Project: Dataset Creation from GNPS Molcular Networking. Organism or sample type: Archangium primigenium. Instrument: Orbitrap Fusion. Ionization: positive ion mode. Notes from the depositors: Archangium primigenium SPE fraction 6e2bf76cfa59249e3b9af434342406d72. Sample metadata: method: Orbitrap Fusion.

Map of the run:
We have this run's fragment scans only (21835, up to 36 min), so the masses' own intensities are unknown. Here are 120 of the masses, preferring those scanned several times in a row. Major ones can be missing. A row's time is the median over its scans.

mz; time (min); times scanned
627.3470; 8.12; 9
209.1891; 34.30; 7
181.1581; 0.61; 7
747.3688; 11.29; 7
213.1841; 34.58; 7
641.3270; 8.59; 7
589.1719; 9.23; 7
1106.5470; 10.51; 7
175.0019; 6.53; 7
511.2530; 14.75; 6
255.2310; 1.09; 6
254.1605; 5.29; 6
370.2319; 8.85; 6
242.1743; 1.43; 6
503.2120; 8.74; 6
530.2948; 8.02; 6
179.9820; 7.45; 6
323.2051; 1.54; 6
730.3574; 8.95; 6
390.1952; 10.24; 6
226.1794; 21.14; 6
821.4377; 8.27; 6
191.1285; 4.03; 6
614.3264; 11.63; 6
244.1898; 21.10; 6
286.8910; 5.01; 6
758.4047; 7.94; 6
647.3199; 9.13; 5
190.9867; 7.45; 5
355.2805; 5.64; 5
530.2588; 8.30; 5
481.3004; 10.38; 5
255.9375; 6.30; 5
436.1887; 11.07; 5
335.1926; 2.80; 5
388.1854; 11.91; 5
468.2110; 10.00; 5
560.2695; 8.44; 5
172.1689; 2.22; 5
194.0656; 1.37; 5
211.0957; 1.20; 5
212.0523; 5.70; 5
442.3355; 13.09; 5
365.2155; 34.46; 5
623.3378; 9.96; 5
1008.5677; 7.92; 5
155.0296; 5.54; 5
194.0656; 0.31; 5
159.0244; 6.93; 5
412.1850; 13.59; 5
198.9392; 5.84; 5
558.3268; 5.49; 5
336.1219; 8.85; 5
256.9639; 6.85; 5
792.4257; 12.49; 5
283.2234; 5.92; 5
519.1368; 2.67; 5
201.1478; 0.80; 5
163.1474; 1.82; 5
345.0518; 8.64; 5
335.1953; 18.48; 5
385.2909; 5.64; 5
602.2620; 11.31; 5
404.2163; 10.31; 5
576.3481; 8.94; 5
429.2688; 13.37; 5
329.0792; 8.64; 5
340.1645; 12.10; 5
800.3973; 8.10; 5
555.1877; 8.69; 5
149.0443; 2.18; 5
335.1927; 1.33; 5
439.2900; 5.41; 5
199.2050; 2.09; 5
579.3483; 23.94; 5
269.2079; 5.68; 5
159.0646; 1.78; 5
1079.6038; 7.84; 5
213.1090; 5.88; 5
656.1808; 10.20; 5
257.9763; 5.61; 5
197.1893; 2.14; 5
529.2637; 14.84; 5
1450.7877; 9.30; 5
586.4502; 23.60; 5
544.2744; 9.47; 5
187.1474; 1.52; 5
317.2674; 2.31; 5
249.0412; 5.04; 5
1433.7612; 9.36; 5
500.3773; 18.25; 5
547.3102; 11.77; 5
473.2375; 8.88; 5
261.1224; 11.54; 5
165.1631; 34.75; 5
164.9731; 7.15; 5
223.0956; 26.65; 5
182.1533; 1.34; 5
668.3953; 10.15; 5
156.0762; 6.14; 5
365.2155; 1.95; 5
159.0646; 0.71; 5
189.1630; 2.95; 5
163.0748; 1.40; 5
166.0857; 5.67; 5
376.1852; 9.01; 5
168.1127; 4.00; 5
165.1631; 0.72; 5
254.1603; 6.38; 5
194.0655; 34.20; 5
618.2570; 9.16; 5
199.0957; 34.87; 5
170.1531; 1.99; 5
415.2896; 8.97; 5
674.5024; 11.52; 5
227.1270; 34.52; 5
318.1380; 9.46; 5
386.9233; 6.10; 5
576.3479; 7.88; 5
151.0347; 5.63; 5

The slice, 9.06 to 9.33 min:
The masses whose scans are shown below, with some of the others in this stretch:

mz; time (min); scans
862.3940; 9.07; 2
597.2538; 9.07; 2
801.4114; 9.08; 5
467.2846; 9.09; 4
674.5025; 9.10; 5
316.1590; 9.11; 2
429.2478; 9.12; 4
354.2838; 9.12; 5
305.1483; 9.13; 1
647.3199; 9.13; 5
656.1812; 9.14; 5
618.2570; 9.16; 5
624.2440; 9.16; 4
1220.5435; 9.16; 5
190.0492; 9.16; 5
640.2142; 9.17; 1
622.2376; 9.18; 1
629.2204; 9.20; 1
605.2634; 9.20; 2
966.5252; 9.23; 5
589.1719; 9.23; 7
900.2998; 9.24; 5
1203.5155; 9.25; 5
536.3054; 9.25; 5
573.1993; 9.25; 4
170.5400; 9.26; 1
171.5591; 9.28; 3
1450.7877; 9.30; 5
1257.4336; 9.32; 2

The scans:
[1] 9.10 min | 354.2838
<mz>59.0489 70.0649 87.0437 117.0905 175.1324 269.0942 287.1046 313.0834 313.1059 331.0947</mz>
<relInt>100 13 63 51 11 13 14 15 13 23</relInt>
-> Likely formula C17H36O6 ([M+NH4]+, ion C17H40NO6+). Confidence 0.97. Likely class: Organooxygen compounds.
Candidates for C17H36O6 [M+NH4]+, with the chance of each:
CCOCC(C)OCC(C)OCC(C)OCC(C)OCC(C)O: 0.10
not listed: 0.90
Peaks:
m/z 175.1324 C9H19O3+
m/z 117.0905 C6H13O2+
m/z 87.0437 C4H7O2+
m/z 59.0489 C3H7O+

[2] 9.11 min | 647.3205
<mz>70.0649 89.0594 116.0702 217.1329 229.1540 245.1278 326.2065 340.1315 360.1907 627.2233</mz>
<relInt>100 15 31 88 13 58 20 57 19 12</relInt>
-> Likely formula C31H43N5O7S ([M+NH4]+, ion C31H47N6O7S+). Confidence 0.90.
Peaks:
m/z 326.2065 C16H28N3O4+
m/z 245.1278 C14H17N2O2+
m/z 229.1540 C11H21N2O3+
m/z 217.1329 C13H17N2O+
m/z 116.0702 C5H10NO2+
m/z 70.0649 C4H8N+

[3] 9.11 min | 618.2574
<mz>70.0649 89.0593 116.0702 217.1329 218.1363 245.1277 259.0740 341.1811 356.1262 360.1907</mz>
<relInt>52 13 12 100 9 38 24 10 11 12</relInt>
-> Likely formula C29H39N5O8S ([M+H]+, ion C29H40N5O8S+). Confidence 0.96. Likely class: Polypeptides.
Peaks:
m/z 356.1262 C15H22N3O5S+
m/z 341.1811 C15H25N4O5+
m/z 245.1277 C14H17N2O2+
m/z 217.1329 C13H17N2O+
m/z 116.0702 C5H10NO2+
m/z 70.0649 C4H8N+

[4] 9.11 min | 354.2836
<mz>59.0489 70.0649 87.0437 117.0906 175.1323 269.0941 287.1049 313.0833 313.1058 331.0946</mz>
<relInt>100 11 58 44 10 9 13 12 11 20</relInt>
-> Likely formula C17H36O6 ([M+NH4]+, ion C17H40NO6+). Confidence 0.97.
Candidates for C17H36O6 [M+NH4]+, with the chance of each:
CCOCC(C)OCC(C)OCC(C)OCC(C)OCC(C)O: 0.10
not listed: 0.90
Peaks:
m/z 175.1323 C9H19O3+
m/z 117.0906 C6H13O2+
m/z 87.0437 C4H7O2+
m/z 59.0489 C3H7O+

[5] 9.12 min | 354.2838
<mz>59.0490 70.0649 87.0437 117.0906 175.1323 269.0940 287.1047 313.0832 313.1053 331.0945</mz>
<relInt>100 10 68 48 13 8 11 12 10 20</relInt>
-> Likely formula C17H36O6 ([M+NH4]+, ion C17H40NO6+). Confidence 0.97. Likely class: Organooxygen compounds.
Candidates for C17H36O6 [M+NH4]+, with the chance of each:
CCOCC(C)OCC(C)OCC(C)OCC(C)OCC(C)O: 0.10
not listed: 0.90
Peaks:
m/z 175.1323 C9H19O3+
m/z 117.0906 C6H13O2+
m/z 87.0437 C4H7O2+
m/z 59.0490 C3H7O+

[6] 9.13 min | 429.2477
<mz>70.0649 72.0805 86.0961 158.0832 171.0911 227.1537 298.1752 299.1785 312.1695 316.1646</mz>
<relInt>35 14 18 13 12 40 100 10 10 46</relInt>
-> Best ion formula, uncertain: C23H33N4O4+. Confidence 0.64.
Peaks:
m/z 316.1646 C17H22N3O3+ (C6H11NO lost)
m/z 312.1695 C18H22N3O2+ (C5H11NO2 lost)
m/z 298.1752 C14H24N3O4+ (C9H9N lost)
m/z 227.1537 C15H19N2+
m/z 171.0911 C11H11N2+
m/z 158.0832 C10H10N2+•
m/z 86.0961 C5H12N+
m/z 72.0805 C4H10N+
m/z 70.0649 C4H8N+

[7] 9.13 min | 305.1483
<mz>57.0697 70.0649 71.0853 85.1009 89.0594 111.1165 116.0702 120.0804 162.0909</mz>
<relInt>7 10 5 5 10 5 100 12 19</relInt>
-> [M+H]+ of C16H20N2O4; probably CC(=O)NC(Cc1ccccc1)C(=O)N1CCCC1C(=O)O or a near isomer. Confidence 0.73. Likely class: Carboxylic acids and derivatives.
Peaks:
m/z 162.0909 C10H12NO+ (C6H9NO3 lost)
m/z 120.0804 C8H10N+ (C8H11NO4 lost)
m/z 116.0702 C5H10NO2+ (C11H11NO2 lost)
m/z 111.1165 C8H15+ (C8H6N2O4 lost)
m/z 85.1009 C6H13+
m/z 71.0853 C5H11+
m/z 70.0649 C4H8N+
m/z 57.0697 C4H9+

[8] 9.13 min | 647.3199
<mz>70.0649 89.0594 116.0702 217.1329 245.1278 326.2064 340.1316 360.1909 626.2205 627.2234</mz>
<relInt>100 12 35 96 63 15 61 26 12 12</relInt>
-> Likely formula C31H43N5O7S ([M+NH4]+, ion C31H47N6O7S+). Confidence 0.90.
Peaks:
m/z 326.2064 C16H28N3O4+
m/z 245.1278 C14H17N2O2+
m/z 217.1329 C13H17N2O+
m/z 116.0702 C5H10NO2+
m/z 70.0649 C4H8N+

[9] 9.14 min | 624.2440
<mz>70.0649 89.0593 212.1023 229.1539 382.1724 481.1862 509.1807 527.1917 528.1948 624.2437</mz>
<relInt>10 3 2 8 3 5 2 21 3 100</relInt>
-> Likely formula C29H39N5O7S ([M+Na]+, ion C29H39N5NaO7S+). Confidence 0.91.
Peaks:
m/z 624.2437 C29H39N5NaO7S+ (precursor)
m/z 527.1917 C24H32N4NaO6S+ (C5H7NO lost)
m/z 509.1807 C24H30N4NaO5S+ (C5H9NO2 lost)
m/z 481.1862 C23H30N4NaO4S+ (C6H9NO3 lost)
m/z 229.1539 C11H21N2O3+
m/z 212.1023 C9H14N3O3+
m/z 70.0649 C4H8N+

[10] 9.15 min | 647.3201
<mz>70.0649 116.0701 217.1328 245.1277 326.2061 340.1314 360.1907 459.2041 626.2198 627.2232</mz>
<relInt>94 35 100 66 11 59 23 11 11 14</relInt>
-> Likely formula C31H43N5O7S ([M+NH4]+, ion C31H47N6O7S+). Confidence 0.90.
Peaks:
m/z 459.2041 C23H31N4O4S+ (C8H16N2O3 lost)
m/z 326.2061 C16H28N3O4+
m/z 245.1277 C14H17N2O2+
m/z 217.1328 C13H17N2O+
m/z 116.0701 C5H10NO2+
m/z 70.0649 C4H8N+

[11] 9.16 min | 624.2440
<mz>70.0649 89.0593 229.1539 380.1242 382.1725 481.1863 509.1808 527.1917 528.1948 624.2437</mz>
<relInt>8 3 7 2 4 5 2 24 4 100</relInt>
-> Likely formula C29H39N5O7S ([M+Na]+, ion C29H39N5NaO7S+). Confidence 0.91.
Peaks:
m/z 624.2437 C29H39N5NaO7S+ (precursor)
m/z 527.1917 C24H32N4NaO6S+ (C5H7NO lost)
m/z 509.1808 C24H30N4NaO5S+ (C5H9NO2 lost)
m/z 481.1863 C23H30N4NaO4S+ (C6H9NO3 lost)
m/z 229.1539 C11H21N2O3+
m/z 70.0649 C4H8N+

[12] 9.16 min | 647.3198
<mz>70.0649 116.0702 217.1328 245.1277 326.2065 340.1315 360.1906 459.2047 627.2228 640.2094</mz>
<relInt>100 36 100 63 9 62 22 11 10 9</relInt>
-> Likely formula C31H43N5O7S ([M+NH4]+, ion C31H47N6O7S+). Confidence 0.90.
Peaks:
m/z 459.2047 C23H31N4O4S+ (C8H16N2O3 lost)
m/z 326.2065 C16H28N3O4+
m/z 245.1277 C14H17N2O2+
m/z 217.1328 C13H17N2O+
m/z 116.0702 C5H10NO2+
m/z 70.0649 C4H8N+

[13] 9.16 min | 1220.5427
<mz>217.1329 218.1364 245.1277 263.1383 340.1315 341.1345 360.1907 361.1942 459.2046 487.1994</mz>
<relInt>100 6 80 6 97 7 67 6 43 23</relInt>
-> Likely formula C29H39N5O7S ([2M+NH4]+, ion C58H82N11O14S2+). This ion alone may not settle the call. Confidence 0.84.
Peaks:
m/z 217.1329 C13H17N2O+

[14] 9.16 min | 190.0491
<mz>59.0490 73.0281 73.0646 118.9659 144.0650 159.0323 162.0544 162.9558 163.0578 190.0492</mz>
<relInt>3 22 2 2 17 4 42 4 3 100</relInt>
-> Likely formula C10H7NO3 ([M+H]+, ion C10H8NO3+).

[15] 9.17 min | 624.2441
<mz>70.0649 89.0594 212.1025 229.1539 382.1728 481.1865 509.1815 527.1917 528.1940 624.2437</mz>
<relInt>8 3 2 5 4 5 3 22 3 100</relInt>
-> Likely formula C29H39N5O7S ([M+Na]+, ion C29H39N5NaO7S+). Confidence 0.91.
Peaks:
m/z 624.2437 C29H39N5NaO7S+ (precursor)
m/z 527.1917 C24H32N4NaO6S+ (C5H7NO lost)
m/z 509.1815 C24H30N4NaO5S+ (C5H9NO2 lost)
m/z 481.1865 C23H30N4NaO4S+ (C6H9NO3 lost)
m/z 229.1539 C11H21N2O3+
m/z 212.1025 C9H14N3O3+
m/z 70.0649 C4H8N+

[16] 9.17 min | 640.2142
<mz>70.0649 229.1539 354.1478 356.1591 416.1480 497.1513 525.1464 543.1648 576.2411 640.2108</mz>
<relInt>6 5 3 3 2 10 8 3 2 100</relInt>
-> By mass alone: 70.0649 C4H8N+. Commonly read as 70.0649 (proline immonium), though other structures fit. No formula scored well. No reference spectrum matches.

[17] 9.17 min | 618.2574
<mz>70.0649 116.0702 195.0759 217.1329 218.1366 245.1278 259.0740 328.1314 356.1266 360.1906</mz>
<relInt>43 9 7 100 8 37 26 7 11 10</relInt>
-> Likely formula C29H39N5O8S ([M+H]+, ion C29H40N5O8S+). Confidence 0.96.
Peaks:
m/z 356.1266 C15H22N3O5S+
m/z 245.1278 C14H17N2O2+
m/z 217.1329 C13H17N2O+
m/z 195.0759 C9H11N2O3+
m/z 116.0702 C5H10NO2+
m/z 70.0649 C4H8N+

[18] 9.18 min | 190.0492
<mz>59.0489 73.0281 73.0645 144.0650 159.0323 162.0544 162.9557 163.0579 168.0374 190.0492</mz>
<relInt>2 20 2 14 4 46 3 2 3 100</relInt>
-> Likely formula C10H7NO3 ([M+H]+, ion C10H8NO3+). Confidence 0.98.
Candidates for C10H7NO3 [M+H]+, with the chance of each:
Kynurenic acid, O=C(O)c1cc(=O)c2ccccc2[nH]1: 0.32
8-hydroxy-2-quinolinecarboxylic acid, O=C(O)c1ccc2cccc(O)c2n1: 0.18
(8-hydroxyquinolin-2-yl) formate, O=COc1ccc2cccc(O)c2n1: 0.10
not listed: 0.40
Peaks:
m/z 190.0492 C10H8NO3+ (precursor)
m/z 162.0544 C9H8NO2+ (CO lost)

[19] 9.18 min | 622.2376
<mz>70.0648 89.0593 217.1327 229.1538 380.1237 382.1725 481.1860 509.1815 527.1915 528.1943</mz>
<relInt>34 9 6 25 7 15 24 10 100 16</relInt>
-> By mass alone: 89.0593 C4H9O2+, 70.0648 C4H8N+. Commonly read as 70.0648 (proline immonium), though other structures fit. Candidate ion formulas, none certain: C32H36N3O10+ 0.10. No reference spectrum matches.

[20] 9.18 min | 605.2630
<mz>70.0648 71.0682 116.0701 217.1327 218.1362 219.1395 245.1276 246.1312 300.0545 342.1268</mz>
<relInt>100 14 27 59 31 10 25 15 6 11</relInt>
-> By mass alone: 116.0701 C5H10NO2+, 70.0648 C4H8N+. Commonly read as 70.0648 (proline immonium), though other structures fit. No formula scored well. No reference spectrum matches.

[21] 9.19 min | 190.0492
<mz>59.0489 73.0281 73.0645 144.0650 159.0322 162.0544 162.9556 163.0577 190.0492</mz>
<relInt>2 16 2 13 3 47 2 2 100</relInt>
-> Likely formula C10H7NO3 ([M+H]+, ion C10H8NO3+). Confidence 0.92.
Candidates for C10H7NO3 [M+H]+, with the chance of each:
Kynurenic acid, O=C(O)c1cc(=O)c2ccccc2[nH]1: 0.30
8-hydroxy-2-quinolinecarboxylic acid, O=C(O)c1ccc2cccc(O)c2n1: 0.09
not listed: 0.61
Peaks:
m/z 190.0492 C10H8NO3+ (precursor)
m/z 162.0544 C9H8NO2+ (CO lost)

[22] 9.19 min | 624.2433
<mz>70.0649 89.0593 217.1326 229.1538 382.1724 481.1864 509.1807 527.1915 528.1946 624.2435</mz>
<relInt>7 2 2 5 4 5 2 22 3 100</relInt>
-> Likely formula C29H39N5O7S ([M+Na]+, ion C29H39N5NaO7S+). Confidence 0.91.
Peaks:
m/z 624.2435 C29H39N5NaO7S+ (precursor)
m/z 527.1915 C24H32N4NaO6S+ (C5H7NO lost)
m/z 509.1807 C24H30N4NaO5S+ (C5H9NO2 lost)
m/z 481.1864 C23H30N4NaO4S+ (C6H9NO3 lost)
m/z 229.1538 C11H21N2O3+
m/z 217.1326 C13H17N2O+
m/z 70.0649 C4H8N+

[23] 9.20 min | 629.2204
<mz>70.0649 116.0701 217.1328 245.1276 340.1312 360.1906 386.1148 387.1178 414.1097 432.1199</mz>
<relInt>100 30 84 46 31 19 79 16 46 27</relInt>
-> By mass alone: 116.0701 C5H10NO2+, 70.0649 C4H8N+. Commonly read as 70.0649 (proline immonium), though other structures fit. No formula scored well. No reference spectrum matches.

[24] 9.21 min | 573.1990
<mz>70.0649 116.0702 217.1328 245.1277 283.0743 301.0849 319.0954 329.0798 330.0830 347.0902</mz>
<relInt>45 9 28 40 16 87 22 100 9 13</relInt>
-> By mass alone: 116.0702 C5H10NO2+, 70.0649 C4H8N+. Commonly read as 70.0649 (proline immonium), though other structures fit. Candidate ion formulas, none certain: C35H29N2O6+ 0.38; C27H33N4O8S+ 0.29. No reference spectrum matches.

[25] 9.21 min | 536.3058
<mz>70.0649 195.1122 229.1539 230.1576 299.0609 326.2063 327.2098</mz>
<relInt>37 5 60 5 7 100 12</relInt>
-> Likely formula C26H41N5O7 ([M+H]+, ion C26H42N5O7+). Confidence 0.98. Likely class: Polypeptides.
Candidates for C26H41N5O7 [M+H]+, with the chance of each:
CC(C)CC(NC(=O)C1CCCN1C(=O)C1CCCN1C(=O)C(NC(=O)C1CCC(=O)N1)C(C)C)C(=O)O (in silico): 0.08
CCC(C)C(NC(=O)C1CCCN1C(=O)C1CCCN1C(=O)C(NC(=O)C1CCC(=O)N1)C(C)C)C(=O)O (in silico): 0.05
not listed: 0.87
Peaks:
m/z 326.2063 C16H28N3O4+
m/z 299.0609 C10H11N4O7+
m/z 229.1539 C11H21N2O3+
m/z 195.1122 C10H15N2O2+
m/z 70.0649 C4H8N+

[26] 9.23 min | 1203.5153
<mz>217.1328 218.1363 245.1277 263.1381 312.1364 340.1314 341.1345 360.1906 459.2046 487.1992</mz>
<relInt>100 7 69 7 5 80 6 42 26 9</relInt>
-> Elutes with scan 13, and the two masses fit one molecule, C29H39N5O7S, as [2M+NH4]+ there and [2M+H]+ here. So this ion is probably C58H79N10O14S2+.
Candidates for C29H39N5O7S [2M+H]+, with the chance of each:
CSCCC(NC(=O)C1CCC(=O)N1)C(=O)N1CCCC1C(=O)NC(Cc1ccccc1)C(=O)N1CCCC1C(=O)O (in silico): 0.17
not listed: 0.83
Peaks:
m/z 217.1328 C13H17N2O+

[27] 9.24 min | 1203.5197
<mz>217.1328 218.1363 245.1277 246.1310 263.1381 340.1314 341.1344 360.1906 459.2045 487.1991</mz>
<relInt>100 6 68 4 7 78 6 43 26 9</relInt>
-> Appears at about the same time as scan 13, and together they fit one molecule, C29H39N5O7S, as [2M+NH4]+ there and [2M+H]+ here. The ion is then C58H79N10O14S2+.
Candidates for C29H39N5O7S [2M+H]+, with the chance of each:
CSCCC(NC(=O)C1CCC(=O)N1)C(=O)N1CCCC1C(=O)NC(Cc1ccccc1)C(=O)N1CCCC1C(=O)O (in silico): 0.17
not listed: 0.83
Peaks:
m/z 217.1328 C13H17N2O+

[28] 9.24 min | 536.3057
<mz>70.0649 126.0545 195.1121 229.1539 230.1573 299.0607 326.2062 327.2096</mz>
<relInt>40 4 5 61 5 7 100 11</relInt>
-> Likely formula C26H41N5O7 ([M+H]+, ion C26H42N5O7+). Confidence 0.98. Likely class: Polypeptides.
Candidates for C26H41N5O7 [M+H]+, with the chance of each:
CC(C)CC(NC(=O)C1CCCN1C(=O)C1CCCN1C(=O)C(NC(=O)C1CCC(=O)N1)C(C)C)C(=O)O (in silico): 0.08
CCC(C)C(NC(=O)C1CCCN1C(=O)C1CCCN1C(=O)C(NC(=O)C1CCC(=O)N1)C(C)C)C(=O)O (in silico): 0.05
not listed: 0.87
Peaks:
m/z 326.2062 C16H28N3O4+
m/z 299.0607 C10H11N4O7+
m/z 229.1539 C11H21N2O3+
m/z 195.1121 C10H15N2O2+
m/z 126.0545 C6H8NO2+
m/z 70.0649 C4H8N+

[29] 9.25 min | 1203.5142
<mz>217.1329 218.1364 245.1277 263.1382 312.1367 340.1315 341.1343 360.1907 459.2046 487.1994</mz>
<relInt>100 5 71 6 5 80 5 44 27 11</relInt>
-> Appears at about the same time as scan 13, and the two masses fit one molecule, C29H39N5O7S, as [2M+NH4]+ there and [2M+H]+ here. That would make the ion C58H79N10O14S2+.
Candidates for C29H39N5O7S [2M+H]+, with the chance of each:
CSCCC(NC(=O)C1CCC(=O)N1)C(=O)N1CCCC1C(=O)NC(Cc1ccccc1)C(=O)N1CCCC1C(=O)O (in silico): 0.17
not listed: 0.83
Peaks:
m/z 217.1329 C13H17N2O+

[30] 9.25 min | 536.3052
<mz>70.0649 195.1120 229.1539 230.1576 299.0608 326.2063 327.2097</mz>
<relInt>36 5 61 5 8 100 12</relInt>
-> Likely formula C26H41N5O7 ([M+H]+, ion C26H42N5O7+). Confidence 0.98. Likely class: Polypeptides.
Candidates for C26H41N5O7 [M+H]+, with the chance of each:
CC(C)CC(NC(=O)C1CCCN1C(=O)C1CCCN1C(=O)C(NC(=O)C1CCC(=O)N1)C(C)C)C(=O)O (in silico): 0.08
CCC(C)C(NC(=O)C1CCCN1C(=O)C1CCCN1C(=O)C(NC(=O)C1CCC(=O)N1)C(C)C)C(=O)O (in silico): 0.05
not listed: 0.87
Peaks:
m/z 326.2063 C16H28N3O4+
m/z 299.0608 C10H11N4O7+
m/z 229.1539 C11H21N2O3+
m/z 195.1120 C10H15N2O2+
m/z 70.0649 C4H8N+

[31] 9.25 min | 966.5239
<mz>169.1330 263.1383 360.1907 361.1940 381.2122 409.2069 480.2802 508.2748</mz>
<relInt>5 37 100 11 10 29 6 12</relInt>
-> Likely formula C48H71N9O12 ([M+H]+, ion C48H72N9O12+). Confidence 0.71.
Peaks:
m/z 263.1383 C14H19N2O3+
m/z 169.1330 C9H17N2O+

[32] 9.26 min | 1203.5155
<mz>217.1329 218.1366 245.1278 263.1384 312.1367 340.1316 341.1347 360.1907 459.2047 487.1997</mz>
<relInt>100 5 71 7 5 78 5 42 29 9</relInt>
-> Appears at about the same time as scan 13, and together they fit one molecule, C29H39N5O7S, as [2M+NH4]+ there and [2M+H]+ here. So this ion is probably C58H79N10O14S2+.
Candidates for C29H39N5O7S [2M+H]+, with the chance of each:
CSCCC(NC(=O)C1CCC(=O)N1)C(=O)N1CCCC1C(=O)NC(Cc1ccccc1)C(=O)N1CCCC1C(=O)O (in silico): 0.17
not listed: 0.83
Peaks:
m/z 217.1329 C13H17N2O+

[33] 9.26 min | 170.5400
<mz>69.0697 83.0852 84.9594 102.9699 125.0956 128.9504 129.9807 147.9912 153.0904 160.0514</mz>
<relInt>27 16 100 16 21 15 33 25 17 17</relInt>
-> No formula scored well. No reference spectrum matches.

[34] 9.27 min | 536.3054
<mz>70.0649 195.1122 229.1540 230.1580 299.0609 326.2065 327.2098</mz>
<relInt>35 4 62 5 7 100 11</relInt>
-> Likely formula C26H41N5O7 ([M+H]+, ion C26H42N5O7+). Confidence 0.99. Likely class: Polypeptides.
Candidates for C26H41N5O7 [M+H]+, with the chance of each:
CC(C)CC(NC(=O)C1CCCN1C(=O)C1CCCN1C(=O)C(NC(=O)C1CCC(=O)N1)C(C)C)C(=O)O (in silico): 0.08
CCC(C)C(NC(=O)C1CCCN1C(=O)C1CCCN1C(=O)C(NC(=O)C1CCC(=O)N1)C(C)C)C(=O)O (in silico): 0.05
not listed: 0.87
Peaks:
m/z 326.2065 C16H28N3O4+
m/z 299.0609 C10H11N4O7+
m/z 229.1540 C11H21N2O3+
m/z 195.1122 C10H15N2O2+
m/z 70.0649 C4H8N+

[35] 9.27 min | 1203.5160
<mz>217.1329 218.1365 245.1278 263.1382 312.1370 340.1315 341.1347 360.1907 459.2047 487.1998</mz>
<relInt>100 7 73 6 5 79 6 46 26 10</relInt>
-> Comes out with scan 13, and the two masses fit one molecule, C29H39N5O7S, as [2M+NH4]+ there and [2M+H]+ here. That would make the ion C58H79N10O14S2+.
Candidates for C29H39N5O7S [2M+H]+, with the chance of each:
CSCCC(NC(=O)C1CCC(=O)N1)C(=O)N1CCCC1C(=O)NC(Cc1ccccc1)C(=O)N1CCCC1C(=O)O (in silico): 0.17
not listed: 0.83
Peaks:
m/z 217.1329 C13H17N2O+

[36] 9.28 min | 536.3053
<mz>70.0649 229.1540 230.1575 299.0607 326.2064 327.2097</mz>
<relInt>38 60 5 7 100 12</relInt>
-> Likely formula C26H41N5O7 ([M+H]+, ion C26H42N5O7+). Confidence 0.98. Likely class: Polypeptides.
Candidates for C26H41N5O7 [M+H]+, with the chance of each:
CC(C)CC(NC(=O)C1CCCN1C(=O)C1CCCN1C(=O)C(NC(=O)C1CCC(=O)N1)C(C)C)C(=O)O (in silico): 0.08
CCC(C)C(NC(=O)C1CCCN1C(=O)C1CCCN1C(=O)C(NC(=O)C1CCC(=O)N1)C(C)C)C(=O)O (in silico): 0.05
not listed: 0.87
Peaks:
m/z 326.2064 C16H28N3O4+
m/z 299.0607 C10H11N4O7+
m/z 229.1540 C11H21N2O3+
m/z 70.0649 C4H8N+

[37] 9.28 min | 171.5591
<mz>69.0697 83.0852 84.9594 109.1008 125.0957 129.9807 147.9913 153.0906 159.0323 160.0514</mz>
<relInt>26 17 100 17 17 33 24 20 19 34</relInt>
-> No formula scored well. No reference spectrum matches.

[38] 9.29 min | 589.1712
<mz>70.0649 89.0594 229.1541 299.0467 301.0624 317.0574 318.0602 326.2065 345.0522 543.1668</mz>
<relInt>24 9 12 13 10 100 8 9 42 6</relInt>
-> By mass alone: 89.0594 C4H9O2+, 70.0649 C4H8N+. Commonly read as 70.0649 (proline immonium), though other structures fit. No formula scored well. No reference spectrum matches.

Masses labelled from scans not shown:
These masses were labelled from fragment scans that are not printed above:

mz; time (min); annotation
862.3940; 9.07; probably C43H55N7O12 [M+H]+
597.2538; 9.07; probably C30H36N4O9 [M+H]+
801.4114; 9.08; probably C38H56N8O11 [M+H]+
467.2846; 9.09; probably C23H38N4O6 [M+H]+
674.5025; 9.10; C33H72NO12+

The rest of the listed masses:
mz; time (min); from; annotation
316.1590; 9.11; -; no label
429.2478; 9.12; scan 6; tentatively C23H33N4O4+
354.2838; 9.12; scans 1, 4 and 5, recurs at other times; probably C17H36O6 [M+NH4]+ (perhaps background, or a peak's tail)
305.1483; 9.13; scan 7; likely CC(=O)NC(Cc1ccccc1)C(=O)N1CCCC1C(=O)O or an isomer, C16H20N2O4 [M+H]+
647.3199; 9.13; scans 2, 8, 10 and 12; probably C31H43N5O7S [M+NH4]+
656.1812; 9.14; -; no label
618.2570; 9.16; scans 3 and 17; probably C29H39N5O8S [M+H]+
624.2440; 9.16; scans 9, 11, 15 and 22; probably C29H39N5O7S [M+Na]+
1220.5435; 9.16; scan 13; probably C29H39N5O7S [2M+NH4]+
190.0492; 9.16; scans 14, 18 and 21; probably C10H7NO3 [M+H]+
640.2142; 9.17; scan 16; no label
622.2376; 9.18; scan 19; no label
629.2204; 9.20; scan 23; no label
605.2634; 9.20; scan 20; no label
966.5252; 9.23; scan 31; probably C48H71N9O12 [M+H]+
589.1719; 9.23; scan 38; no label
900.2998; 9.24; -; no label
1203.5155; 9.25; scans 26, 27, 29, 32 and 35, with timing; probably [2M+H]+ of the molecule that gives 1220.5435 (C29H39N5O7S)
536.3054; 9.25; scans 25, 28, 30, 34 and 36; probably C26H41N5O7 [M+H]+
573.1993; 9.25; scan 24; no label
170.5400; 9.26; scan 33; no label
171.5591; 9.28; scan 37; no label
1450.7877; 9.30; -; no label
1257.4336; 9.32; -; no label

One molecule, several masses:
- At 9.16 min, 2 masses probably come from one molecule, C29H39N5O7S: 1220.5435 [2M+NH4]+ and 1203.5155 [2M+H]+.